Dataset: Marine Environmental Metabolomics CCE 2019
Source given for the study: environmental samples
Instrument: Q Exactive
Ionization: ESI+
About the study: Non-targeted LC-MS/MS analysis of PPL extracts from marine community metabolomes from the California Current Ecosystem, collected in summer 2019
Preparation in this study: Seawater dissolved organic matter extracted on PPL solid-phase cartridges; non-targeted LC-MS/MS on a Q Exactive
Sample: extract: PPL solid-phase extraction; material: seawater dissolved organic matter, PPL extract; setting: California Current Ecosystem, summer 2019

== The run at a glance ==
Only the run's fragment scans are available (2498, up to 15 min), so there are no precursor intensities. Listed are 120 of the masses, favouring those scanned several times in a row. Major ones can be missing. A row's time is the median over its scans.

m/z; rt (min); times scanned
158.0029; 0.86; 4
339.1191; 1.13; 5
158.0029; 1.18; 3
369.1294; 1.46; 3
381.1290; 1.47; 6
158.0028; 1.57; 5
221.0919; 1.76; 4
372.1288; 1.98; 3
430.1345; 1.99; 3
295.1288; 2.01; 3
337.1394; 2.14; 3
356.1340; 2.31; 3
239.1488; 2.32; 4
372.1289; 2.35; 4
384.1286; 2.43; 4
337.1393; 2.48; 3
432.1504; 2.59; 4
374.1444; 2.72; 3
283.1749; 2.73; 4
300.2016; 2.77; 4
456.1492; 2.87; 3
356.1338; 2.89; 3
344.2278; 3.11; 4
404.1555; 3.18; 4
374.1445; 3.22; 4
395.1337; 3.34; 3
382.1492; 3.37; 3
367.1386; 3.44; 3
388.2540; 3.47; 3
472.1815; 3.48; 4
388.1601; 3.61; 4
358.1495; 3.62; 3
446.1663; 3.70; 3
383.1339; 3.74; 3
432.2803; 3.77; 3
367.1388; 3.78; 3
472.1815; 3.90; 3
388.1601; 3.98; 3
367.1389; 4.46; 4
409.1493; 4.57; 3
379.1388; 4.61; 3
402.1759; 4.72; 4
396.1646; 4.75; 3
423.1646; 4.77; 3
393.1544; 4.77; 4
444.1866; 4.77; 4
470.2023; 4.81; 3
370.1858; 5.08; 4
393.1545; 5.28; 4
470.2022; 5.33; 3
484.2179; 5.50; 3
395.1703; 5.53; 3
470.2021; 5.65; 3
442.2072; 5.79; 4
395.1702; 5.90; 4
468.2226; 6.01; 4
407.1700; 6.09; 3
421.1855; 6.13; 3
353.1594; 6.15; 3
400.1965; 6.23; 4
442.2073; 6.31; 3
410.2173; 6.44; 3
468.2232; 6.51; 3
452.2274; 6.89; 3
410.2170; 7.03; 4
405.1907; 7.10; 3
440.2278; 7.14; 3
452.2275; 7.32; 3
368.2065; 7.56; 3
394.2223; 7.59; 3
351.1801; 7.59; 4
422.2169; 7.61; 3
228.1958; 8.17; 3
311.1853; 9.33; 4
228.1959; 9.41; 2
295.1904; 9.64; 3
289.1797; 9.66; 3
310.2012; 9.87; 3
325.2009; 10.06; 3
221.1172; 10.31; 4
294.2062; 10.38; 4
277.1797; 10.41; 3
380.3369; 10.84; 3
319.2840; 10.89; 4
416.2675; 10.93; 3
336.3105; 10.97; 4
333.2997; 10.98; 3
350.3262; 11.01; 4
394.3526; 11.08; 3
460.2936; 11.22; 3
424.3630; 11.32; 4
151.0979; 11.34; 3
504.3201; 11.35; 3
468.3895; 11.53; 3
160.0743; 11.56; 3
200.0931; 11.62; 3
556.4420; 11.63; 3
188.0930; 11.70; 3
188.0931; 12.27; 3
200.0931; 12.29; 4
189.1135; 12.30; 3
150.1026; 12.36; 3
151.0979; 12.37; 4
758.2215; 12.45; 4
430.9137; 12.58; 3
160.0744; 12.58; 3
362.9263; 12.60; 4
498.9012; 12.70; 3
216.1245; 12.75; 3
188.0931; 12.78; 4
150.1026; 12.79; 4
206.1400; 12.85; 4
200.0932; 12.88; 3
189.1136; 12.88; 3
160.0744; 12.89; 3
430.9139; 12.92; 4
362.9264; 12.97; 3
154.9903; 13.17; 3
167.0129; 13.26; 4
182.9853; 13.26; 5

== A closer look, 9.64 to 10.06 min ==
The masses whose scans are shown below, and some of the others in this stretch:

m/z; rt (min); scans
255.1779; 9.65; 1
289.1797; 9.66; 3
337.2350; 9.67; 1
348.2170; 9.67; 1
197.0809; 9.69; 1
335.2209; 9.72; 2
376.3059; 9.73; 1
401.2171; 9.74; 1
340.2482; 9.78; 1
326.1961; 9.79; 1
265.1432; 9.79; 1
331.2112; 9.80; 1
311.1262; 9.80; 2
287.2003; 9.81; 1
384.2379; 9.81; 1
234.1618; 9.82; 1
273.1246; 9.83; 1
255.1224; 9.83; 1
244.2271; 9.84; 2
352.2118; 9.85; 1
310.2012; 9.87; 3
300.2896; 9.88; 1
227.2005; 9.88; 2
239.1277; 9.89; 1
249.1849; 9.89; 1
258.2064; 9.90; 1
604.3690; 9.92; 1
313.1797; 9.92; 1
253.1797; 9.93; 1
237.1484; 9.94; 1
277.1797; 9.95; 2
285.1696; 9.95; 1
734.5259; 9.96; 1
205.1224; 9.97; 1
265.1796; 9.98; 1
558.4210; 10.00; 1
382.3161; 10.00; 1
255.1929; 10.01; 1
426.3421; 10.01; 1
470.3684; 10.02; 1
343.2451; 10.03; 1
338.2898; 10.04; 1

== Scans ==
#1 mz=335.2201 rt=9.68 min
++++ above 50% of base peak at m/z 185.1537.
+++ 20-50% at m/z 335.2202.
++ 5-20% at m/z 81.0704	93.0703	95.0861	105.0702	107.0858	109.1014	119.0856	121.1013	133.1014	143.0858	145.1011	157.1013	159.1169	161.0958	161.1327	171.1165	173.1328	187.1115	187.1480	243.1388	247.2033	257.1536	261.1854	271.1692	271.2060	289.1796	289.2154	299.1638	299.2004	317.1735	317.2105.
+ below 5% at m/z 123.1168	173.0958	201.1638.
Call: Tentative composition C18H32NaO4+. This ion alone may not settle the call.
Fragment ions:
  81.0704 C6H9+
  93.0703 C7H9+
  95.0861 C7H11+
  105.0702 C8H9+
  107.0858 C8H11+
  109.1014 C8H13+
  119.0856 C9H11+
  121.1013 C9H13+
  123.1168 C9H15+
  133.1014 C10H13+
  143.0858 C11H11+
  145.1011 C11H13+
  157.1013 C12H13+
  159.1169 C12H15+
  161.0958 C11H13O+
  161.1327 C12H17+
  171.1165 C13H15+
  173.0958 C12H13O+
  173.1328 C13H17+
  185.1537 C11H21O2+
  201.1638 C15H21+
  247.2033 C15H28NaO+
  261.1854 C17H25O2+
  289.2154 C17H30NaO2+
  317.2105 C18H30NaO3+
  335.2202 C18H32NaO4+ (precursor)

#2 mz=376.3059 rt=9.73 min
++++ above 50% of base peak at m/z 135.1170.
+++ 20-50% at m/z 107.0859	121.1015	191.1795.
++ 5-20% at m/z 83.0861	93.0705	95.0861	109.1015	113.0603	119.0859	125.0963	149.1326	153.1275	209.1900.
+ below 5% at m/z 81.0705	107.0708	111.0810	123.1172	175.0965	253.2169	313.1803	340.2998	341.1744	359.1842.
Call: Likely formula C20H38O5 ([M+NH4]+, ion C20H42NO5+).
Fragment ions:
  83.0861 C6H11+
  93.0705 C7H9+
  95.0861 C7H11+
  107.0708 C4H11O3+
  107.0859 C8H11+
  109.1015 C8H13+
  113.0603 C6H9O2+
  119.0859 C9H11+
  121.1015 C9H13+
  125.0963 C8H13O+
  135.1170 C10H15+
  149.1326 C11H17+
  153.1275 C10H17O+
  175.0965 C8H15O4+
  191.1795 C14H23+

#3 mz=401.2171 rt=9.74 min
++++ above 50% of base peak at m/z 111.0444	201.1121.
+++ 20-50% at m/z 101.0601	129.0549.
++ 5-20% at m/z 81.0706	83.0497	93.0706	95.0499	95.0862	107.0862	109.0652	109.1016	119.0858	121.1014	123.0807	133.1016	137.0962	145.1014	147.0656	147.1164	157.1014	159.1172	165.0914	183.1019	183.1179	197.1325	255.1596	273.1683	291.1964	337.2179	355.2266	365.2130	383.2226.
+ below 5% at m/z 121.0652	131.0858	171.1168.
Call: Possibly a dimer of the ion at 201.1121. Low-mass fragments fit 165.0914 C10H13O2+, 159.1172 C12H15+, 157.1014 C12H13+, 147.0656 C6H11O4+, 145.1014 C11H13+, 137.0962 C9H13O+, 133.1016 C10H13+, 129.0549 C6H9O3+, 123.0807 C8H11O+, 121.1014 C9H13+, 119.0858 C9H11+, 111.0444 C6H7O2+, 109.1016 C8H13+, 109.0652 C7H9O+, 107.0862 C8H11+, 101.0601 C5H9O2+, 95.0862 C7H11+, 95.0499 C6H7O+, 93.0706 C7H9+, 83.0497 C5H7O+, 81.0706 C6H9+. No formula scored well. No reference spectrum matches.

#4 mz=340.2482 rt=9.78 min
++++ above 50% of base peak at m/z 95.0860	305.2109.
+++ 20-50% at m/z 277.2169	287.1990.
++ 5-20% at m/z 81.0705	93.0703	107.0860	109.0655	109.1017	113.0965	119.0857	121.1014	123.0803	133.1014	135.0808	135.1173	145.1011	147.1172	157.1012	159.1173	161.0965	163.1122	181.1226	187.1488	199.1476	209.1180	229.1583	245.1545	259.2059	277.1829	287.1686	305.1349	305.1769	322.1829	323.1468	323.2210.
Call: Likely formula C19H30O4 ([M+NH4]+, ion C19H34NO4+).
Fragment ions:
  81.0705 C6H9+
  93.0703 C7H9+
  95.0860 C7H11+
  107.0860 C8H11+
  109.0655 C7H9O+
  109.1017 C8H13+
  113.0965 C7H13O+
  119.0857 C9H11+
  121.1014 C9H13+
  123.0803 C8H11O+
  133.1014 C10H13+
  135.0808 C9H11O+
  135.1173 C10H15+
  145.1011 C11H13+
  147.1172 C11H15+
  157.1012 C12H13+
  159.1173 C12H15+
  161.0965 C11H13O+
  163.1122 C11H15O+
  181.1226 C11H17O2+
  209.1180 C12H17O3+
  245.1545 C16H21O2+
  259.2059 C18H27O+
  277.2169 C18H29O2+

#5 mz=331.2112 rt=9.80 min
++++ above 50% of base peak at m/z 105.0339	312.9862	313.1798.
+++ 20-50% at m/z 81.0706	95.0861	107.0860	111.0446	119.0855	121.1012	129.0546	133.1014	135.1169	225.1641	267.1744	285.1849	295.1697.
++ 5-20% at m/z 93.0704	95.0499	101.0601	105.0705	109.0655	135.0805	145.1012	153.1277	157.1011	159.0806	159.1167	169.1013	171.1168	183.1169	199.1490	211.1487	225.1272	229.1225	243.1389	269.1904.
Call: Likely formula C17H30O6 ([M+H]+, ion C17H31O6+). A better scan would help confirm this.
Fragment ions:
  81.0706 C6H9+
  93.0704 C7H9+
  95.0499 C6H7O+
  95.0861 C7H11+
  101.0601 C5H9O2+
  105.0339 C7H5O+
  105.0705 C8H9+
  107.0860 C8H11+
  109.0655 C7H9O+
  111.0446 C6H7O2+
  119.0855 C9H11+
  121.1012 C9H13+
  129.0546 C6H9O3+
  133.1014 C10H13+
  135.0805 C9H11O+
  135.1169 C10H15+
  145.1012 C11H13+
  153.1277 C10H17O+
  157.1011 C12H13+
  159.0806 C11H11O+
  159.1167 C12H15+
  169.1013 C13H13+
  171.1168 C13H15+
  183.1169 C14H15+
  199.1490 C15H19+
  211.1487 C16H19+
  229.1225 C15H17O2+
  243.1389 C16H19O2+

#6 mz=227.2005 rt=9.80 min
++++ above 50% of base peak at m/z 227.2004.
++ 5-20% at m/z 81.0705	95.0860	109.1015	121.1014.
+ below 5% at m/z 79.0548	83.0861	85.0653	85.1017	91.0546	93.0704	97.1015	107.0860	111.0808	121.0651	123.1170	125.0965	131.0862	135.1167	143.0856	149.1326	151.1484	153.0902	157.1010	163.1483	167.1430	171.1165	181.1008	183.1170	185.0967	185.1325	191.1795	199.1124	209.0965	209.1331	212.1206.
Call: Likely formula C14H26O2 ([M+H]+, ion C14H27O2+).
Fragment ions:
  79.0548 C6H7+
  81.0705 C6H9+
  83.0861 C6H11+
  85.0653 C5H9O+
  85.1017 C6H13+
  91.0546 C7H7+
  93.0704 C7H9+
  95.0860 C7H11+
  97.1015 C7H13+
  107.0860 C8H11+
  109.1015 C8H13+
  111.0808 C7H11O+
  121.1014 C9H13+
  123.1170 C9H15+
  125.0965 C8H13O+
  149.1326 C11H17+
  151.1484 C11H19+
  163.1483 C12H19+
  167.1430 C11H19O+
  191.1795 C14H23+
  227.2004 C14H27O2+ (precursor)
Possible structures for C14H26O2 [M+H]+ (probability):
  14-hydroxytetradec-9-en-2-one, CC(=O)CCCCCCC=CCCCCO: 0.12
  other: 0.88

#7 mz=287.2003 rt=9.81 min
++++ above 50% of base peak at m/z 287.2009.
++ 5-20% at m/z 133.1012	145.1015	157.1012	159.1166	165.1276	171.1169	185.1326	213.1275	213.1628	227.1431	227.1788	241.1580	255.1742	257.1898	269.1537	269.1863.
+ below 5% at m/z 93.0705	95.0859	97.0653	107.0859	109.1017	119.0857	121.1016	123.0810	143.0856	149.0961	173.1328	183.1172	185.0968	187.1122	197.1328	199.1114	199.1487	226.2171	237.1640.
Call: Elutes with scan 4, and together they fit one molecule, C19H30O4, as [M+NH4]+ there and [M+H-2H2O]+ here. So this ion is probably C19H27O2+.
Fragment ions:
  93.0705 C7H9+
  95.0859 C7H11+
  97.0653 C6H9O+
  107.0859 C8H11+
  109.1017 C8H13+
  119.0857 C9H11+
  121.1016 C9H13+
  123.0810 C8H11O+
  133.1012 C10H13+
  143.0856 C11H11+
  145.1015 C11H13+
  149.0961 C10H13O+
  157.1012 C12H13+
  159.1166 C12H15+
  165.1276 C11H17O+
  171.1169 C13H15+
  173.1328 C13H17+
  183.1172 C14H15+
  185.0968 C13H13O+
  185.1326 C14H17+
  187.1122 C13H15O+
  197.1328 C15H17+
  199.1487 C15H19+
  213.1275 C15H17O+
  227.1431 C16H19O+
  237.1640 C18H21+
  257.1898 C18H25O+
  287.2009 C19H27O2+ (precursor)

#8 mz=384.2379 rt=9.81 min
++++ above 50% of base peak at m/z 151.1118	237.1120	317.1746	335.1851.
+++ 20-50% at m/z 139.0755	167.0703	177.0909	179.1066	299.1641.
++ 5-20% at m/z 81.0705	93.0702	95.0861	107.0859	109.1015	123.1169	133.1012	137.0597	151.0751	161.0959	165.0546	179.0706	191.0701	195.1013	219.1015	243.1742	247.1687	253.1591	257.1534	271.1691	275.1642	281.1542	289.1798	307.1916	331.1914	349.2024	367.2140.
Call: Likely formula C20H30O6 ([M+NH4]+, ion C20H34NO6+).
Fragment ions:
  81.0705 C6H9+
  93.0702 C7H9+
  95.0861 C7H11+
  107.0859 C8H11+
  109.1015 C8H13+
  123.1169 C9H15+
  133.1012 C10H13+
  137.0597 C8H9O2+
  139.0755 C8H11O2+
  151.0751 C9H11O2+
  151.1118 C10H15O+
  161.0959 C11H13O+
  165.0546 C9H9O3+
  167.0703 C9H11O3+
  177.0909 C11H13O2+
  179.0706 C10H11O3+
  179.1066 C11H15O2+
  191.0701 C11H11O3+
  195.1013 C11H15O3+
  237.1120 C13H17O4+
  243.1742 C17H23O+
  253.1591 C18H21O+
  275.1642 C17H23O3+
  281.1542 C19H21O2+
  289.1798 C18H25O3+
  307.1916 C18H27O4+
  331.1914 C20H27O4+
  349.2024 C20H29O5+

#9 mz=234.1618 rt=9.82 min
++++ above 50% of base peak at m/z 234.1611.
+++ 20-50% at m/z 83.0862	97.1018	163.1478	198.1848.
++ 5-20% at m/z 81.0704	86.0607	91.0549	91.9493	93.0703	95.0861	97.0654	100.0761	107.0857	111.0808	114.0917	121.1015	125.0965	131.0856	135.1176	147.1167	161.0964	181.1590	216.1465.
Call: Neutral losses: HCl to 198.1848. Low-mass fragments fit 161.0964 C11H13O+, 135.1176 C10H15+, 131.0856 C10H11+, 125.0965 C8H13O+, 121.1015 C9H13+, 114.0917 C6H12NO+, 111.0808 C7H11O+, 107.0857 C8H11+, 100.0761 C5H10NO+, 97.1018 C7H13+, 97.0654 C6H9O+, 95.0861 C7H11+, 93.0703 C7H9+, 91.0549 C7H7+, 86.0607 C4H8NO+, 83.0862 C6H11+, 81.0704 C6H9+. Often a marker: 91.0549 (benzyl or tropylium); isomers are possible. No formula scored well. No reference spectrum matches.

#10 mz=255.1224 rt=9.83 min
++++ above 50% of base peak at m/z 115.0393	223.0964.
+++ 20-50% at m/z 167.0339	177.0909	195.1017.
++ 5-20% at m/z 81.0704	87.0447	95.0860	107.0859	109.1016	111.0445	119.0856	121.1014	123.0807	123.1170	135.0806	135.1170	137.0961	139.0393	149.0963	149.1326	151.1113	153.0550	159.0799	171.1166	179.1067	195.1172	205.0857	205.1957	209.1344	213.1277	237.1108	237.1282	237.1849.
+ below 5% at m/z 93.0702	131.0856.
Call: Likely formula C13H18O5 ([M+H]+, ion C13H19O5+).
Fragment ions:
  81.0704 C6H9+
  87.0447 C4H7O2+
  93.0702 C7H9+
  95.0860 C7H11+
  107.0859 C8H11+
  109.1016 C8H13+
  111.0445 C6H7O2+
  115.0393 C5H7O3+
  119.0856 C9H11+
  121.1014 C9H13+
  123.0807 C8H11O+
  123.1170 C9H15+
  131.0856 C10H11+
  135.0806 C9H11O+
  135.1170 C10H15+
  137.0961 C9H13O+
  139.0393 C7H7O3+
  149.0963 C10H13O+
  149.1326 C11H17+
  151.1113 C10H15O+
  153.0550 C8H9O3+
  167.0339 C8H7O4+
  177.0909 C11H13O2+
  179.1067 C11H15O2+
  195.1017 C11H15O3+
  205.0857 C12H13O3+
  223.0964 C12H15O4+

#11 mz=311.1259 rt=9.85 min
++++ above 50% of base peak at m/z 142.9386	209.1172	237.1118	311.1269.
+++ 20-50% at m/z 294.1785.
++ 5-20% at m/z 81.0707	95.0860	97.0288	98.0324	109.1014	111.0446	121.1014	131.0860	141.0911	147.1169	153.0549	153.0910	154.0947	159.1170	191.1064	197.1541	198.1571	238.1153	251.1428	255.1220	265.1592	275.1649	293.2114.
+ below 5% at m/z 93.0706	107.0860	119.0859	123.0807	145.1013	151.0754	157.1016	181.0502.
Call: Low-mass fragments fit 159.1170 C12H15+, 153.0549 C8H9O3+, 147.1169 C11H15+, 145.1013 C11H13+, 141.0911 C8H13O2+, 131.0860 C10H11+, 121.1014 C9H13+, 119.0859 C9H11+, 111.0446 C6H7O2+, 109.1014 C8H13+, 107.0860 C8H11+, 97.0288 C5H5O2+, 95.0860 C7H11+. No formula scored well. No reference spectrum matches.

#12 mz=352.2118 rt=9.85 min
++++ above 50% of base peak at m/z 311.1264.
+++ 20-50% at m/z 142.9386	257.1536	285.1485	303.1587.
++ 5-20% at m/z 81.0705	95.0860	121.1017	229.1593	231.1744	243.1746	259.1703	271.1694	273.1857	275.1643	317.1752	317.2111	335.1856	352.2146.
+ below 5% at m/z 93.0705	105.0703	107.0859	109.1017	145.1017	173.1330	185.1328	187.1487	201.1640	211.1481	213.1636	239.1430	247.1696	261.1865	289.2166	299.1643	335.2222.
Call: Likely formula C19H26O5 ([M+NH4]+, ion C19H30NO5+). Much of the strong signal is not assigned to this ion.

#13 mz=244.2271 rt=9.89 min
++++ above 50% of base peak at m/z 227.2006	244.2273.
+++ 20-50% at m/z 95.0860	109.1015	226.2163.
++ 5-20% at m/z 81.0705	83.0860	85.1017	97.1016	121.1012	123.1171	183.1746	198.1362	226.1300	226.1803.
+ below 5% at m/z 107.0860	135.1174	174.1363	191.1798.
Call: Likely N-lauroylethanolamine, CCCCCCCCCCCC(=O)NCCO or a close isomer (C14H29NO2, [M+H]+).
Fragment ions:
  81.0705 C6H9+
  83.0860 C6H11+
  85.1017 C6H13+
  95.0860 C7H11+
  97.1016 C7H13+
  107.0860 C8H11+
  109.1015 C8H13+
  121.1012 C9H13+
  123.1171 C9H15+
  183.1746 C12H23O+
  191.1798 C14H23+
  226.2163 C14H28NO+
  227.2006 C14H27O2+
  244.2273 C14H30NO2+ (precursor)

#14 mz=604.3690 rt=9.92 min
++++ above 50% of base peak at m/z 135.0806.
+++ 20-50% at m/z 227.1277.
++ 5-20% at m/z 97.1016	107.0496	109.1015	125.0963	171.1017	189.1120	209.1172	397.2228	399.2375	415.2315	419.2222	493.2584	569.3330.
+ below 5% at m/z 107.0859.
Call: Tentative composition C30H54NO11+.
Fragment ions:
  97.1016 C7H13+
  107.0496 C7H7O+
  109.1015 C8H13+
  125.0963 C8H13O+
  135.0806 C9H11O+
  171.1017 C9H15O3+
  189.1120 C9H17O4+
  209.1172 C12H17O3+
  227.1277 C12H19O4+
  397.2228 C21H33O7+
  569.3330 C30H49O10+

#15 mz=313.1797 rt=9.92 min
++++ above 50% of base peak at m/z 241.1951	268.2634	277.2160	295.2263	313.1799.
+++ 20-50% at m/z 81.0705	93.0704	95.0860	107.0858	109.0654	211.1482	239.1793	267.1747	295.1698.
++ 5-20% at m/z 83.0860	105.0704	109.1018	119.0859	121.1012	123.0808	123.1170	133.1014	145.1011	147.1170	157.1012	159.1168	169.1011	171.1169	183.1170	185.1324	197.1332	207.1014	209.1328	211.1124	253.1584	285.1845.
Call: The ion is C20H25O3+.
Fragment ions:
  81.0705 C6H9+
  83.0860 C6H11+
  93.0704 C7H9+
  95.0860 C7H11+
  105.0704 C8H9+
  107.0858 C8H11+
  109.0654 C7H9O+
  109.1018 C8H13+
  119.0859 C9H11+
  121.1012 C9H13+
  123.0808 C8H11O+
  123.1170 C9H15+
  133.1014 C10H13+
  145.1011 C11H13+
  147.1170 C11H15+
  157.1012 C12H13+
  159.1168 C12H15+
  169.1011 C13H13+
  171.1169 C13H15+
  183.1170 C14H15+
  185.1324 C14H17+
  197.1332 C15H17+
  207.1014 C12H15O3+
  209.1328 C16H17+
  211.1124 C15H15O+
  211.1482 C16H19+
  239.1793 C18H23+
  241.1951 C18H25+
  267.1747 C19H23O+
  295.1698 C20H23O2+
  313.1799 C20H25O3+ (precursor)

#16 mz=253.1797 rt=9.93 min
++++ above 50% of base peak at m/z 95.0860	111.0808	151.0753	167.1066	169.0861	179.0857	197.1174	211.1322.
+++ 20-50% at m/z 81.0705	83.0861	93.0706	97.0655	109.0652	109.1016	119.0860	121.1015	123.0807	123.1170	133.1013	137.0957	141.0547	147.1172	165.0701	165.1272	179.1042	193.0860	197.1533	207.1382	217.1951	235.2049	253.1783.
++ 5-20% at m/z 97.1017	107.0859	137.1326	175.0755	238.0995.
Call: Likely formula C15H24O3 ([M+H]+, ion C15H25O3+).
Fragment ions:
  81.0705 C6H9+
  83.0861 C6H11+
  93.0706 C7H9+
  95.0860 C7H11+
  97.0655 C6H9O+
  97.1017 C7H13+
  107.0859 C8H11+
  109.0652 C7H9O+
  109.1016 C8H13+
  111.0808 C7H11O+
  119.0860 C9H11+
  121.1015 C9H13+
  123.0807 C8H11O+
  123.1170 C9H15+
  133.1013 C10H13+
  137.0957 C9H13O+
  137.1326 C10H17+
  141.0547 C7H9O3+
  147.1172 C11H15+
  151.0753 C9H11O2+
  165.1272 C11H17O+
  167.1066 C10H15O2+
  169.0861 C9H13O3+
  197.1174 C11H17O3+
  197.1533 C12H21O2+
  207.1382 C13H19O2+
  253.1783 C15H25O3+ (precursor)

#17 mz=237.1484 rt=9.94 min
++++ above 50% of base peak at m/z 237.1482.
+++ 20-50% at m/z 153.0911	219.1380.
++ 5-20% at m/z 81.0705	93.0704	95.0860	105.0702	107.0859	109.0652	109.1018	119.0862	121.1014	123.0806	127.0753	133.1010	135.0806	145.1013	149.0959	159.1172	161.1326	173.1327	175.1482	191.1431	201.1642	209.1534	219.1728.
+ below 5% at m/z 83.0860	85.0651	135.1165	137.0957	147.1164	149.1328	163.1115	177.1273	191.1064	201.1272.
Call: Likely formula C14H20O3 ([M+H]+, ion C14H21O3+).
Fragment ions:
  81.0705 C6H9+
  83.0860 C6H11+
  85.0651 C5H9O+
  93.0704 C7H9+
  95.0860 C7H11+
  105.0702 C8H9+
  107.0859 C8H11+
  109.0652 C7H9O+
  109.1018 C8H13+
  119.0862 C9H11+
  121.1014 C9H13+
  123.0806 C8H11O+
  127.0753 C7H11O2+
  133.1010 C10H13+
  135.0806 C9H11O+
  135.1165 C10H15+
  137.0957 C9H13O+
  145.1013 C11H13+
  147.1164 C11H15+
  149.0959 C10H13O+
  149.1328 C11H17+
  153.0911 C9H13O2+
  159.1172 C12H15+
  161.1326 C12H17+
  163.1115 C11H15O+
  173.1327 C13H17+
  175.1482 C13H19+
  177.1273 C12H17O+
  191.1064 C12H15O2+
  191.1431 C13H19O+
  201.1272 C14H17O+
  209.1534 C13H21O2+
  219.1380 C14H19O2+
  237.1482 C14H21O3+ (precursor)

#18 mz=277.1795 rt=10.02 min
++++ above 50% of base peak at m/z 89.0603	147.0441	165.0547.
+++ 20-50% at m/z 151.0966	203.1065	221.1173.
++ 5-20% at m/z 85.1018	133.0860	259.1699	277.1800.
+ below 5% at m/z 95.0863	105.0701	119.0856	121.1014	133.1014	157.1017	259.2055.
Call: Tentatively 3,5-Di-tert-butyl-4-hydroxycinnamic acid, (E)-, CC(C)(C)c1cc(C=CC(=O)O)cc(C(C)(C)C)c1O or a related isomer (C17H24O3, [M+H]+).
Fragment ions:
  85.1018 C6H13+
  147.0441 C9H7O2+
  165.0547 C9H9O3+
  203.1065 C13H15O2+
  221.1173 C13H17O3+
  259.1699 C17H23O2+
  277.1800 C17H25O3+ (precursor)
Possible structures for C17H24O3 [M+H]+ (probability):
  3,5-Di-tert-butyl-4-hydroxycinnamic acid, (E)-, CC(C)(C)c1cc(C=CC(=O)O)cc(C(C)(C)C)c1O: 0.17
  other: 0.83

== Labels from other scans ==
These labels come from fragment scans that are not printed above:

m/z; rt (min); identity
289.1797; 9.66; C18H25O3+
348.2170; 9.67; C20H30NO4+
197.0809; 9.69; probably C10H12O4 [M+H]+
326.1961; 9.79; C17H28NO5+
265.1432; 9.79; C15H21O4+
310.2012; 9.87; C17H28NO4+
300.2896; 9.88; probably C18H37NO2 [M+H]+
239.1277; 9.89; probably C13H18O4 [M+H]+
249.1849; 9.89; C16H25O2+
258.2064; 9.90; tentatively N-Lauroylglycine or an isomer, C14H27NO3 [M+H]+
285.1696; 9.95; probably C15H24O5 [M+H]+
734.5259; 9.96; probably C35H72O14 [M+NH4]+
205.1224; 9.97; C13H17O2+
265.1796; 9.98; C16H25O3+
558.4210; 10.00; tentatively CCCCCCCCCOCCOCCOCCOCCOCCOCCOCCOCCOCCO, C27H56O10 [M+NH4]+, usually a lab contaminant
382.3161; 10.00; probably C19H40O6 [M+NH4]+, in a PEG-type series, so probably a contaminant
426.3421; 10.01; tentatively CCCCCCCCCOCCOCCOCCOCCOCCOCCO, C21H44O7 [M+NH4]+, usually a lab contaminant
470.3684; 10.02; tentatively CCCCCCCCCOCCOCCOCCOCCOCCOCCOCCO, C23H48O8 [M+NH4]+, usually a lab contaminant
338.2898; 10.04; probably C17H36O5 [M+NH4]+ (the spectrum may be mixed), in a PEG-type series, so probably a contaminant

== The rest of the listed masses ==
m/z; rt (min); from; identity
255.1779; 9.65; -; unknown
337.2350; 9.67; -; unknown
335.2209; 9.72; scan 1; tentatively C18H32NaO4+
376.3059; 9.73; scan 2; probably C20H38O5 [M+NH4]+
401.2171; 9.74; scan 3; unknown
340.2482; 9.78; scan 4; probably C19H30O4 [M+NH4]+
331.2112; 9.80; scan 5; probably C17H30O6 [M+H]+
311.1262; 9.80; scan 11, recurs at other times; unknown (perhaps background, or a peak's tail)
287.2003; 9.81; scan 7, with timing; probably [M+H-2H2O]+ of the molecule that gives 340.2482 (C19H30O4)
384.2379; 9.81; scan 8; probably C20H30O6 [M+NH4]+
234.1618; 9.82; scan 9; unknown
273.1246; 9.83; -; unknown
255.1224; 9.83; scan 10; probably C13H18O5 [M+H]+
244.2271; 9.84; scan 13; likely N-lauroylethanolamine or an isomer, C14H29NO2 [M+H]+
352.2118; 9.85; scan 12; probably C19H26O5 [M+NH4]+ (the spectrum may be mixed)
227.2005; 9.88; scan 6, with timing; probably [M+H-NH3]+ of the molecule that gives 244.2271 (likely N-lauroylethanolamine or an isomer)
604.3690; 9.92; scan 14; tentatively C30H54NO11+
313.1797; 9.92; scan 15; C20H25O3+
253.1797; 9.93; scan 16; probably C15H24O3 [M+H]+
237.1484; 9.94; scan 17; probably C14H20O3 [M+H]+
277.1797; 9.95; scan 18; tentatively 3,5-Di-tert-butyl-4-hydroxycinnamic acid, (E)- or an isomer, C17H24O3 [M+H]+, usually a lab contaminant
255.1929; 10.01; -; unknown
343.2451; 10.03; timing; probably [M+Na]+ of the molecule that gives 338.2898 (C17H36O5), in a PEG-type series, so probably a contaminant

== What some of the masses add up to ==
- At 9.78 min, 2 masses probably come from one molecule, C19H30O4: 340.2482 [M+NH4]+ and 287.2003 [M+H-2H2O]+.
- At 9.84 min, 2 masses probably come from one molecule, likely N-lauroylethanolamine or an isomer (C14H29NO2): 244.2271 [M+H]+ and 227.2005 [M+H-NH3]+.
- At 10.04 min, 2 masses probably come from one molecule, C17H36O5, in a PEG-type series, so probably a contaminant: 338.2898 [M+NH4]+ and 343.2451 [M+Na]+.